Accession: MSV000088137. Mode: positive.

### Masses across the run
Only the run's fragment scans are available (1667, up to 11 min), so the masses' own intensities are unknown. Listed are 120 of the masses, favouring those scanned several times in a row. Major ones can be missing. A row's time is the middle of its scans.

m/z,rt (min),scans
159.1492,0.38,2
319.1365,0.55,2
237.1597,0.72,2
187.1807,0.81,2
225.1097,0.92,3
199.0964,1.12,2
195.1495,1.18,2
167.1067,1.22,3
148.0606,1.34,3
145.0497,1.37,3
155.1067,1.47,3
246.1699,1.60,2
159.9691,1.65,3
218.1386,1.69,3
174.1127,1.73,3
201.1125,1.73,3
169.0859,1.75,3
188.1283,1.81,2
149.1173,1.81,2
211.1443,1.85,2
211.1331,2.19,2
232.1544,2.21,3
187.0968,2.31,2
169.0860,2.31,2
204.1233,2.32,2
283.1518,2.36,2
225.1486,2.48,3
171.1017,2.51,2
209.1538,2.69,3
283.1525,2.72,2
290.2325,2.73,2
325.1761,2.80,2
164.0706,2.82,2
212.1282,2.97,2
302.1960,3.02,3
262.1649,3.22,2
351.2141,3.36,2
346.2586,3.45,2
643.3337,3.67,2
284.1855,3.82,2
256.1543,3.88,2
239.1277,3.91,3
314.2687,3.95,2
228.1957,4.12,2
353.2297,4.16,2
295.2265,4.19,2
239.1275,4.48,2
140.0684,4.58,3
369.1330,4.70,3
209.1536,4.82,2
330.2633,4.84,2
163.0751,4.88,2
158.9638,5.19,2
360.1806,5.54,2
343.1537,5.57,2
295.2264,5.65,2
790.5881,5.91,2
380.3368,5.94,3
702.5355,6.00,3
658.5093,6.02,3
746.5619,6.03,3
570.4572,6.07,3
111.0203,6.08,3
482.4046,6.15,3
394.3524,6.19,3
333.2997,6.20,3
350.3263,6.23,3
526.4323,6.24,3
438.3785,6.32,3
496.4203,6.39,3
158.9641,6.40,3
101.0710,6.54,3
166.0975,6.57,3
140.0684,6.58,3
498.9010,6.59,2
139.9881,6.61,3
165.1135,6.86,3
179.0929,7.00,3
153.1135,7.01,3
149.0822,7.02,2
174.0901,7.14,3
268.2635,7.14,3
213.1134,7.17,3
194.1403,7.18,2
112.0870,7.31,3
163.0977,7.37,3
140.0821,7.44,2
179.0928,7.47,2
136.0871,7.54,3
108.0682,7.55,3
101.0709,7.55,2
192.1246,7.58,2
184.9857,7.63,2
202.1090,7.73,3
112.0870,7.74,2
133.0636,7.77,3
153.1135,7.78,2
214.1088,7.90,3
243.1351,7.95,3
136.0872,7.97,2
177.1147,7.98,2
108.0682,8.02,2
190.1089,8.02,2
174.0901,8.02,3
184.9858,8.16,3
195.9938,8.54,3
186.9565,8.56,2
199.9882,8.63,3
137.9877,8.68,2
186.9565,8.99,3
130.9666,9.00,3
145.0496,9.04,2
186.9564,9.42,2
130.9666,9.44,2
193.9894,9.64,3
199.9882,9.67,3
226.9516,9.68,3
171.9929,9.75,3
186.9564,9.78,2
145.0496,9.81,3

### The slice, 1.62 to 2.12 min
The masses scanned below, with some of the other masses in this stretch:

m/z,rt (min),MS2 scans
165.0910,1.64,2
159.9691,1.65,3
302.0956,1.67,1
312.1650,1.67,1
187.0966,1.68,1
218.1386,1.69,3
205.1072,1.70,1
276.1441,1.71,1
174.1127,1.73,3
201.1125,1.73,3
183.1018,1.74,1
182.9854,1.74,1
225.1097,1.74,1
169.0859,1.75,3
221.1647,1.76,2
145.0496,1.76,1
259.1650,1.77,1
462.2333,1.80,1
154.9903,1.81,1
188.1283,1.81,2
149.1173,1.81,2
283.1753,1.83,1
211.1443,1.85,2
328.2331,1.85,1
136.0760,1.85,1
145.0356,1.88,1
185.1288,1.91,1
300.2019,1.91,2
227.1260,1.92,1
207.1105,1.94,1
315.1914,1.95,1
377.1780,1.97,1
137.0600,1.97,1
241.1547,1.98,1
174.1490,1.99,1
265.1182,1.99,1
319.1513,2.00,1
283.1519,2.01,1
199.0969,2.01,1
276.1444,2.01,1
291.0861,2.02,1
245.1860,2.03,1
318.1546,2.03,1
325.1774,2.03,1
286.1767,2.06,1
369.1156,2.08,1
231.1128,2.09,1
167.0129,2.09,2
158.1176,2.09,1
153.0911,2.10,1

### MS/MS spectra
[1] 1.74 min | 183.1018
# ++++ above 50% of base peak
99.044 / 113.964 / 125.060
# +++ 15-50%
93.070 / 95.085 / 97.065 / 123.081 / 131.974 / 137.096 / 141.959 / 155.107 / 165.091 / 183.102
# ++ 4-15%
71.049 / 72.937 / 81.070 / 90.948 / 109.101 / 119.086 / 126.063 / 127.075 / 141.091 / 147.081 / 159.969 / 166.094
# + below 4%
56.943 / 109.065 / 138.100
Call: C10H15O3+; most likely C10H14O3 as [M+H]+. No structure assigned. Estimated probability 0.85.
Peak assignments: 71.049 C4H7O+ | 81.070 C6H9+ | 93.070 C7H9+ (C3H6O3 lost) | 95.085 C7H11+ (C3H4O3 lost) | 97.065 C6H9O+ (C4H6O2 lost) | 99.044 C5H7O2+ (C5H8O lost) | 109.101 C8H13+ (C2H2O3 lost) | 119.086 C9H11+ (CH2O2 + H2O lost) | 123.081 C8H11O+ (C2H4O2 lost) | 125.060 C7H9O2+ (C3H6O lost) | 127.075 C7H11O2+ (C3H4O lost) | 137.096 C9H13O+ (CH2O2 lost) | 141.091 C8H13O2+ (C2H2O lost) | 147.081 C10H11O+ (2 H2O lost) | 155.107 C9H15O2+ (CO lost) | 165.091 C10H13O2+ (H2O lost) | 183.102 C10H15O3+ precursor

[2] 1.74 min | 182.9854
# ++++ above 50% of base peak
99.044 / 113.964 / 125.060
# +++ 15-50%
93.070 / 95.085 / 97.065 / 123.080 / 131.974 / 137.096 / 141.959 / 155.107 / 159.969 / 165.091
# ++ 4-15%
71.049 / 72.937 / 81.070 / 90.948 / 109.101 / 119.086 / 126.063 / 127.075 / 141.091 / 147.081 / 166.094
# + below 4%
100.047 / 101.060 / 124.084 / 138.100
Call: Probably not a sample metabolite as such: iron adduct ion, FeC5H7N2O2+. Estimated probability 0.93.

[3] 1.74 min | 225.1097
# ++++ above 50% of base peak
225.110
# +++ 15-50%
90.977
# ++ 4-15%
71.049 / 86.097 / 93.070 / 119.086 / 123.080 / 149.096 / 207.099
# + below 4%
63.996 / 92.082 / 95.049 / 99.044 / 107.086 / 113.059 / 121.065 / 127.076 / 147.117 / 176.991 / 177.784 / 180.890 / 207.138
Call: Neutral losses: H2O to 207.099. By mass alone: 127.076 C7H11O2+, 113.059 C6H9O2+, 99.044 C5H7O2+, 86.097 C5H12N+, 71.049 C4H7O+.

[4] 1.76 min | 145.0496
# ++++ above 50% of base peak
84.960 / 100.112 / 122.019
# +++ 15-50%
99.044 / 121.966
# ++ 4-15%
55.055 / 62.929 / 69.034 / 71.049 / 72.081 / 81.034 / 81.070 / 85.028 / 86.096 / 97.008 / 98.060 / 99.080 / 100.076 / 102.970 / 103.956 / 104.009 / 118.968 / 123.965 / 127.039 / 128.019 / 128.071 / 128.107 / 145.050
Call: Neutral losses: CH2O2 to 99.044, C2H4O2 to 85.028, C2H2O3 to 71.049. By mass alone: 127.039 C6H7O3+, 99.044 C5H7O2+, 85.028 C4H5O2+, 81.034 C5H5O+, 71.049 C4H7O+, 69.034 C4H5O+, 55.055 C4H7+.

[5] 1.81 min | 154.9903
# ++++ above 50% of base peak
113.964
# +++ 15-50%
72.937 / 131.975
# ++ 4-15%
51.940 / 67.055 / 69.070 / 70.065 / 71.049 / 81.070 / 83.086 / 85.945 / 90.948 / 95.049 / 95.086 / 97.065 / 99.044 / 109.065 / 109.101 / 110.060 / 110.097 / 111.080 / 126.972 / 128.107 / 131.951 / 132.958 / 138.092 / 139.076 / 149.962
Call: Probably not a sample metabolite as such: iron adduct ion, FeC4H7N2O+. Estimated probability 0.89.

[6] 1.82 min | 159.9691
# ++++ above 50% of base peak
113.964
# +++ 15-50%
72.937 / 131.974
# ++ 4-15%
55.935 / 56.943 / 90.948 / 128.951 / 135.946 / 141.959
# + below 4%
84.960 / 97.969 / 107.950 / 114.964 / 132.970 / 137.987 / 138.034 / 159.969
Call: Likely inorganic or metal-containing ion. Estimated probability 0.80.

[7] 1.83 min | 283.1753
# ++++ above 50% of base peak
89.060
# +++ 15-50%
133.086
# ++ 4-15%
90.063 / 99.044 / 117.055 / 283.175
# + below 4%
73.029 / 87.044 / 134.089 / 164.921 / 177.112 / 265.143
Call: [M+H]+ of C12H26O7, probably Hexaethylene glycol, OCCOCCOCCOCCOCCOCCO. Estimated probability 0.81. Class: Organooxygen compounds.
Peak assignments: 89.060 C4H9O2+ | 99.044 C5H7O2+ | 117.055 C5H9O3+ | 133.086 C6H13O3+ | 283.175 C12H27O7+ precursor
Structure candidates for C12H26O7 [M+H]+, most likely first: Hexaethylene glycol, OCCOCCOCCOCCOCCOCCO 0.81 | other 0.19

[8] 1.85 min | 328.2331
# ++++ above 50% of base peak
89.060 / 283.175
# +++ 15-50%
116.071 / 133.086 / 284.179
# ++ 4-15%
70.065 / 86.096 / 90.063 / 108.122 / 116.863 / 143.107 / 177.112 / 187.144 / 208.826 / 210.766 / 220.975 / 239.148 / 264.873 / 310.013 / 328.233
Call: Tentatively CCOCCOCCOCCOCCOCCOCCO (C14H30O7, [M+NH4]+). Estimated probability 0.59. Class: Organooxygen compounds.
Peak assignments: 89.060 C4H9O2+ | 133.086 C6H13O3+ | 143.107 C8H15O2+ | 177.112 C8H17O4+ | 239.148 C10H23O6+ (C4H11NO lost) | 283.175 C12H27O7+ (C2H7N lost) | 328.233 C14H34NO7+ precursor
Structure candidates for C14H30O7 [M+NH4]+, most likely first: CCOCCOCCOCCOCCOCCOCCO 0.59 | other 0.41

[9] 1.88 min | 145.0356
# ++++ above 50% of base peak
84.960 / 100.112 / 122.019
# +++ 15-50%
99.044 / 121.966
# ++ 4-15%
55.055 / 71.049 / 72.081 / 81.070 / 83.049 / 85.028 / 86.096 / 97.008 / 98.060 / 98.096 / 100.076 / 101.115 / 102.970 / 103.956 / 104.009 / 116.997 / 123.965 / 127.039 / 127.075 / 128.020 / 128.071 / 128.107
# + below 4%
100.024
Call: By mass alone: 99.044 C5H7O2+, 85.028 C4H5O2+, 71.049 C4H7O+.

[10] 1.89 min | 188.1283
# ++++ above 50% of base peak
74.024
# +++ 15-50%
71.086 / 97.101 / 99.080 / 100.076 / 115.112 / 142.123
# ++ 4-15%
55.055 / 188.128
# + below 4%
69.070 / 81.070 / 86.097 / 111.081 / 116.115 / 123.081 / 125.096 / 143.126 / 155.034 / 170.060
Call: Tentatively 2-amino-4-oxononanoic acid, CCCCCC(=O)CC(N)C(=O)O (C9H17NO3, [M+H]+). Estimated probability 0.70. Class: Carboxylic acids and derivatives.
Peak assignments: 55.055 C4H7+ | 71.086 C5H11+ | 74.024 C2H4NO2+ | 97.101 C7H13+ (C2H5NO3 lost) | 99.080 C6H11O+ (C3H7NO2 lost) | 100.076 C5H10NO+ (C4H8O2 lost) | 115.112 C7H15O+ (C2H3NO2 lost) | 142.123 C8H16NO+ (CH2O2 lost) | 188.128 C9H18NO3+ precursor
Structure candidates for C9H17NO3 [M+H]+, most likely first: 2-amino-4-oxononanoic acid, CCCCCC(=O)CC(N)C(=O)O 0.70 | other 0.30

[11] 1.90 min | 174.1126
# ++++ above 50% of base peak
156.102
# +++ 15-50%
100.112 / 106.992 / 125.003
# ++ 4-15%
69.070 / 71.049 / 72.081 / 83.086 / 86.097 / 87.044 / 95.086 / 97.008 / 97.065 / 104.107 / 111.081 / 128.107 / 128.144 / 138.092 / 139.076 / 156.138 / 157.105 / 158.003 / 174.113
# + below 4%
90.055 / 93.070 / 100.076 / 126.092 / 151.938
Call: C8H16NO3+; most likely C8H15NO3 as [M+H]+. No structure assigned. Estimated probability 0.78.
Peak assignments: 69.070 C5H9+ | 71.049 C4H7O+ | 72.081 C4H10N+ | 83.086 C6H11+ (C2H5NO3 lost) | 86.097 C5H12N+ (C3H4O3 lost) | 87.044 C4H7O2+ (C4H9NO lost) | 95.086 C7H11+ (CH5NO3 lost) | 97.065 C6H9O+ (C2H7NO2 lost) | 100.112 C6H14N+ (C2H2O3 lost) | 104.107 C5H14NO+ (C3H2O2 lost) | 111.081 C7H11O+ (CH5NO2 lost) | 128.107 C7H14NO+ (CH2O2 lost) | 138.092 C8H12NO+ (2 H2O lost) | 139.076 C8H11O2+ (H2O + NH3 lost) | 156.102 C8H14NO2+ (H2O lost) | 174.113 C8H16NO3+ precursor

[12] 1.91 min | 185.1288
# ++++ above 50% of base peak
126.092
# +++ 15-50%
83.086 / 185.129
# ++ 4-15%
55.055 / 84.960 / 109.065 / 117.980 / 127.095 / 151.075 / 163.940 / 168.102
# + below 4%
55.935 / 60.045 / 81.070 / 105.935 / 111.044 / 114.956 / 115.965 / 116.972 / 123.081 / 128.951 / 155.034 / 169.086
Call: C9H17N2O2+; most likely C9H16N2O2 as [M+H]+. No structure assigned. Estimated probability 0.74.
Peak assignments: 55.055 C4H7+ | 83.086 C6H11+ | 109.065 C7H9O+ (C2H8N2O lost) | 126.092 C7H12NO+ (C2H5NO lost) | 168.102 C9H14NO2+ (NH3 lost) | 185.129 C9H17N2O2+ precursor

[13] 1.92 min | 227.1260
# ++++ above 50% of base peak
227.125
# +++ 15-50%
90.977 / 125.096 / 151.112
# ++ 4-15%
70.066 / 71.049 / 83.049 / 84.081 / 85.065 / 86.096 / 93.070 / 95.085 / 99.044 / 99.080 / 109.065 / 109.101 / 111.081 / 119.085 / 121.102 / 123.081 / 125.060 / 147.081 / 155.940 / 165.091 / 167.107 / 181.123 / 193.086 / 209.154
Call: By mass alone: 167.107 C10H15O2+, 151.112 C10H15O+, 125.096 C8H13O+, 125.060 C7H9O2+, 123.081 C8H11O+, 119.085 C9H11+, 109.101 C8H13+, 109.065 C7H9O+, 99.080 C6H11O+, 99.044 C5H7O2+, 95.085 C7H11+, 93.070 C7H9+, 86.096 C5H12N+, 85.065 C5H9O+, 84.081 C5H10N+, 83.049 C5H7O+, 71.049 C4H7O+, 70.066 C4H8N+. Often a marker: 86.096 (leucine or isoleucine immonium), 84.081 (lysine or pipecolate immonium); isomers are possible.

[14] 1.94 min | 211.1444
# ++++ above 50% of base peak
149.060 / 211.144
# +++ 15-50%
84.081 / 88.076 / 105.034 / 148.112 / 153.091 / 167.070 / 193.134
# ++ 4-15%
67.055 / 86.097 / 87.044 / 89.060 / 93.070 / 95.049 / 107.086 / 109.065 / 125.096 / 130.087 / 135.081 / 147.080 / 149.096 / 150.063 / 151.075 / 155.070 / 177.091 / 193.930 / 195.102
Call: Tentative composition C11H19N2O2+. Estimated probability 0.57.
Peak assignments: 67.055 C5H7+ | 84.081 C5H10N+ | 86.097 C5H12N+ | 87.044 C4H7O2+ | 88.076 C4H10NO+ | 93.070 C7H9+ | 95.049 C6H7O+ | 105.034 C7H5O+ | 107.086 C8H11+ | 109.065 C7H9O+ | 125.096 C8H13O+ (C3H6N2O lost) | 130.087 C6H12NO2+ (C5H7N lost) | 135.081 C9H11O+ (C2H8N2O lost) | 147.080 C10H11O+ | 148.112 C10H14N+ (CH5NO2 lost) | 149.096 C10H13O+ (CH6N2O lost) | 151.075 C9H11O2+ (C2H8N2 lost) | 153.091 C9H13O2+ (C2H6N2 lost) | 193.134 C11H17N2O+ (H2O lost) | 211.144 C11H19N2O2+ precursor

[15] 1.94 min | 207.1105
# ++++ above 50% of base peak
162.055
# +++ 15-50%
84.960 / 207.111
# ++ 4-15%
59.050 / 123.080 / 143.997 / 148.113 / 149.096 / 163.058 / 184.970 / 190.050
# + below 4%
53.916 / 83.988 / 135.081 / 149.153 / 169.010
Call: Appears at about the same time as scan 12, and the two masses fit one molecule, C9H16N2O2, as [M+H]+ there and [M+Na]+ here. So this ion is probably C9H16N2NaO2+.

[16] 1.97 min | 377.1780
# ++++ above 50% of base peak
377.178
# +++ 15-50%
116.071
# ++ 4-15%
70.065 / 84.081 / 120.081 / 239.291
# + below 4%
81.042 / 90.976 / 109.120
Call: By mass alone: 120.081 C8H10N+, 116.071 C5H10NO2+, 84.081 C5H10N+, 70.065 C4H8N+. Often a marker: 120.081 (phenylalanine immonium), 84.081 (lysine or pipecolate immonium), 70.065 (proline immonium); isomers are possible.

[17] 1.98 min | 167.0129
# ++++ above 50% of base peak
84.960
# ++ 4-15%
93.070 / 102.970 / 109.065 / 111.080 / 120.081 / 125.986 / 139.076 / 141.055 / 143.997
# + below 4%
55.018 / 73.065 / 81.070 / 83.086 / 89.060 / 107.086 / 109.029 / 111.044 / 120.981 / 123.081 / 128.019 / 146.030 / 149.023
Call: Probably not a sample metabolite as such: calcium adduct ion, CaC5H7N2O2+. This scan alone may not settle the call. Estimated probability 0.84.

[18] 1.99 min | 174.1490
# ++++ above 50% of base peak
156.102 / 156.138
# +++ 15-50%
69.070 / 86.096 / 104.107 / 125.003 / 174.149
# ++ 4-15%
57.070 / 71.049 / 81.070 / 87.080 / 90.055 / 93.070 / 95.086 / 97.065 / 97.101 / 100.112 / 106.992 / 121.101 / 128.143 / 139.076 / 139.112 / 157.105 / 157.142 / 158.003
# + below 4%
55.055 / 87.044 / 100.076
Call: Tentatively 9-aminononanoic acid, NCCCCCCCCC(=O)O (C9H19NO2, [M+H]+). Estimated probability 0.61.
Peak assignments: 57.070 C4H9+ | 69.070 C5H9+ | 71.049 C4H7O+ | 81.070 C6H9+ | 86.096 C5H12N+ (C4H8O2 lost) | 87.080 C5H11O+ (C4H9NO lost) | 90.055 C3H8NO2+ (C6H12 lost) | 93.070 C7H9+ | 95.086 C7H11+ | 97.065 C6H9O+ | 97.101 C7H13+ (C2H7NO2 lost) | 100.112 C6H14N+ (C3H6O2 lost) | 104.107 C5H14NO+ (C4H6O lost) | 121.101 C9H13+ (2 H2O + NH3 lost) | 128.143 C8H18N+ (CH2O2 lost) | 139.112 C9H15O+ (H2O + NH3 lost) | 156.138 C9H18NO+ (H2O lost) | 174.149 C9H20NO2+ precursor
Structure candidates for C9H19NO2 [M+H]+, most likely first: 9-aminononanoic acid, NCCCCCCCCC(=O)O 0.61 | other 0.39

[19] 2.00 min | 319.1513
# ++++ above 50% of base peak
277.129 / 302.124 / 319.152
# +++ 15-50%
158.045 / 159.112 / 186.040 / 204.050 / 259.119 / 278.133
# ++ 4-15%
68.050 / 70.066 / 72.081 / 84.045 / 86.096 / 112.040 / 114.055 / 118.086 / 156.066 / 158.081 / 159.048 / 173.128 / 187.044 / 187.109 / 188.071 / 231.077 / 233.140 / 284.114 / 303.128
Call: Tentative composition C14H19N6O3+. This scan alone may not settle the call. Estimated probability 0.75.
Peak assignments: 68.050 C4H6N+ | 70.066 C4H8N+ | 72.081 C4H10N+ | 84.045 C4H6NO+ | 86.096 C5H12N+ | 112.040 C5H6NO2+ | 114.055 C5H8NO2+ | 118.086 C5H12NO2+ | 156.066 C7H10NO3+ | 158.081 C7H12NO3+ | 159.112 C7H15N2O2+ | 187.109 C8H15N2O3+ | 188.071 C11H10NO2+ | 231.077 C12H11N2O3+ (C2H8N4 lost) | 233.140 C12H17N4O+ (C2H2N2O2 lost) | 259.119 C13H15N4O2+ (CH4N2O lost) | 277.129 C13H17N4O3+ (CH2N2 lost) | 284.114 C14H14N5O2+ (H2O + NH3 lost) | 302.124 C14H16N5O3+ (NH3 lost) | 319.152 C14H19N6O3+ precursor

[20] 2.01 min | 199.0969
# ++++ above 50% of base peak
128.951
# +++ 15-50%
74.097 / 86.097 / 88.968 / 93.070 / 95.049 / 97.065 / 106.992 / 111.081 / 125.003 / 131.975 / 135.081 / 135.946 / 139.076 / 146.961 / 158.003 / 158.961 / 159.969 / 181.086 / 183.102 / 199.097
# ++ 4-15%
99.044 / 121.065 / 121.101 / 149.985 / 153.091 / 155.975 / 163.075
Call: Neutral losses: H2O to 181.086, 2 H2O to 163.075, C2H4O2 to 139.076, CH2O2 + H2O to 135.081. By mass alone: 139.076 C8H11O2+, 135.081 C9H11O+, 121.101 C9H13+, 121.065 C8H9O+, 111.081 C7H11O+, 99.044 C5H7O2+, 97.065 C6H9O+, 95.049 C6H7O+, 93.070 C7H9+.

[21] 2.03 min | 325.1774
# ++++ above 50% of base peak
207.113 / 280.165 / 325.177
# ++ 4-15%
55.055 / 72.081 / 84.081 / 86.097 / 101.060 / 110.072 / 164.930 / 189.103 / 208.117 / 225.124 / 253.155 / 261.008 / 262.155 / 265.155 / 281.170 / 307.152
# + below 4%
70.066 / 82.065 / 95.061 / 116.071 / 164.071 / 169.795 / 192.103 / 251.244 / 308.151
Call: By mass alone: 110.072 C5H8N3+, 101.060 C5H9O2+, 86.097 C5H12N+, 84.081 C5H10N+, 72.081 C4H10N+, 55.055 C4H7+.

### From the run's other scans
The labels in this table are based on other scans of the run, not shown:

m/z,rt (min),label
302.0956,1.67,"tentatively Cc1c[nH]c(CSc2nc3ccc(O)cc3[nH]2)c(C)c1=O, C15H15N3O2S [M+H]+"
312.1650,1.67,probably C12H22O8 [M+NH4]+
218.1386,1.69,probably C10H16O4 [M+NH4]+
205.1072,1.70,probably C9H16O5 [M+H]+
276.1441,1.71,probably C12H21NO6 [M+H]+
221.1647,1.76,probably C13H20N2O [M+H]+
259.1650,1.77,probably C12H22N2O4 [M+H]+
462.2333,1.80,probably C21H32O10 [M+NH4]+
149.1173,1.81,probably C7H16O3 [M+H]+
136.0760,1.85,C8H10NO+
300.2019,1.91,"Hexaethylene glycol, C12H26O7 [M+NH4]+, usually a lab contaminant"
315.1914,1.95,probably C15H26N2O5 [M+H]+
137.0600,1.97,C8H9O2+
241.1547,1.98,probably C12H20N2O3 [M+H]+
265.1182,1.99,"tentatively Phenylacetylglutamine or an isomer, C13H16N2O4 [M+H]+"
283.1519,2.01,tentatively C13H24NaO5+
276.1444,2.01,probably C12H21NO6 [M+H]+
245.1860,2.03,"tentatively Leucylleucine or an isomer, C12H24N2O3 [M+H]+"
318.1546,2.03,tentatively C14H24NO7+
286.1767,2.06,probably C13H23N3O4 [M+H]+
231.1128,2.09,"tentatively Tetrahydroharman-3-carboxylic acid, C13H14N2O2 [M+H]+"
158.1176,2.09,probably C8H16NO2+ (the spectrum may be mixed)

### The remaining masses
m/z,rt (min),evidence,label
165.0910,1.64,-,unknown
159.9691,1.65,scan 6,probably an inorganic or metal-containing ion
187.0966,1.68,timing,probably [M+H-H2O]+ of the molecule that gives 205.1072 (C9H16O5)
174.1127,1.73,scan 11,probably C8H15NO3 [M+H]+
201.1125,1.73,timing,probably [M+H]+ of the molecule that gives 218.1386 (C10H16O4)
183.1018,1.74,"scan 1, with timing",probably [M+H-H2O]+ of the molecule that gives 218.1386 (C10H16O4)
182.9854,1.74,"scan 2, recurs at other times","probably an iron adduct ion (perhaps background, or a peak's tail)"
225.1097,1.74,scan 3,unknown
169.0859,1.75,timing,probably [M+H-2H2O]+ of the molecule that gives 205.1072 (C9H16O5)
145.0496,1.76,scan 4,unknown
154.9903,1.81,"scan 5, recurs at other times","probably an iron adduct ion (perhaps background, or a peak's tail)"
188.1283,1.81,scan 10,"tentatively 2-amino-4-oxononanoic acid, C9H17NO3 [M+H]+"
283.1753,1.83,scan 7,"likely Hexaethylene glycol, C12H26O7 [M+H]+, usually a lab contaminant"
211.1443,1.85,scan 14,tentatively C11H19N2O2+
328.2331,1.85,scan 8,"tentatively CCOCCOCCOCCOCCOCCOCCO, C14H30O7 [M+NH4]+, usually a lab contaminant"
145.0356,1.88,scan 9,unknown
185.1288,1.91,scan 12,probably C9H16N2O2 [M+H]+
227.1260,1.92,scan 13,unknown
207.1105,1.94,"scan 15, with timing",probably [M+Na]+ of the molecule that gives 185.1288 (C9H16N2O2)
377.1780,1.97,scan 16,unknown
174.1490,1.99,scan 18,"tentatively 9-aminononanoic acid, C9H19NO2 [M+H]+"
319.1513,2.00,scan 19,tentatively C14H19N6O3+
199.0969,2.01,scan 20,unknown
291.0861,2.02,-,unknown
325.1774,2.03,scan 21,unknown
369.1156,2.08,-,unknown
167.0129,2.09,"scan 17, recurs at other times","probably a calcium adduct ion (perhaps background, or a peak's tail)"
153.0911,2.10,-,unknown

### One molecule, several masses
- At 1.69 min, 3 masses probably come from one molecule, C10H16O4: 218.1386 [M+NH4]+, 201.1125 [M+H]+ and 183.1018 [M+H-H2O]+.
- At 1.70 min, 3 masses probably come from one molecule, C9H16O5: 205.1072 [M+H]+, 187.0966 [M+H-H2O]+ and 169.0859 [M+H-2H2O]+.
- At 1.91 min, 2 masses probably come from one molecule, C9H16N2O2: 185.1288 [M+H]+ and 207.1105 [M+Na]+.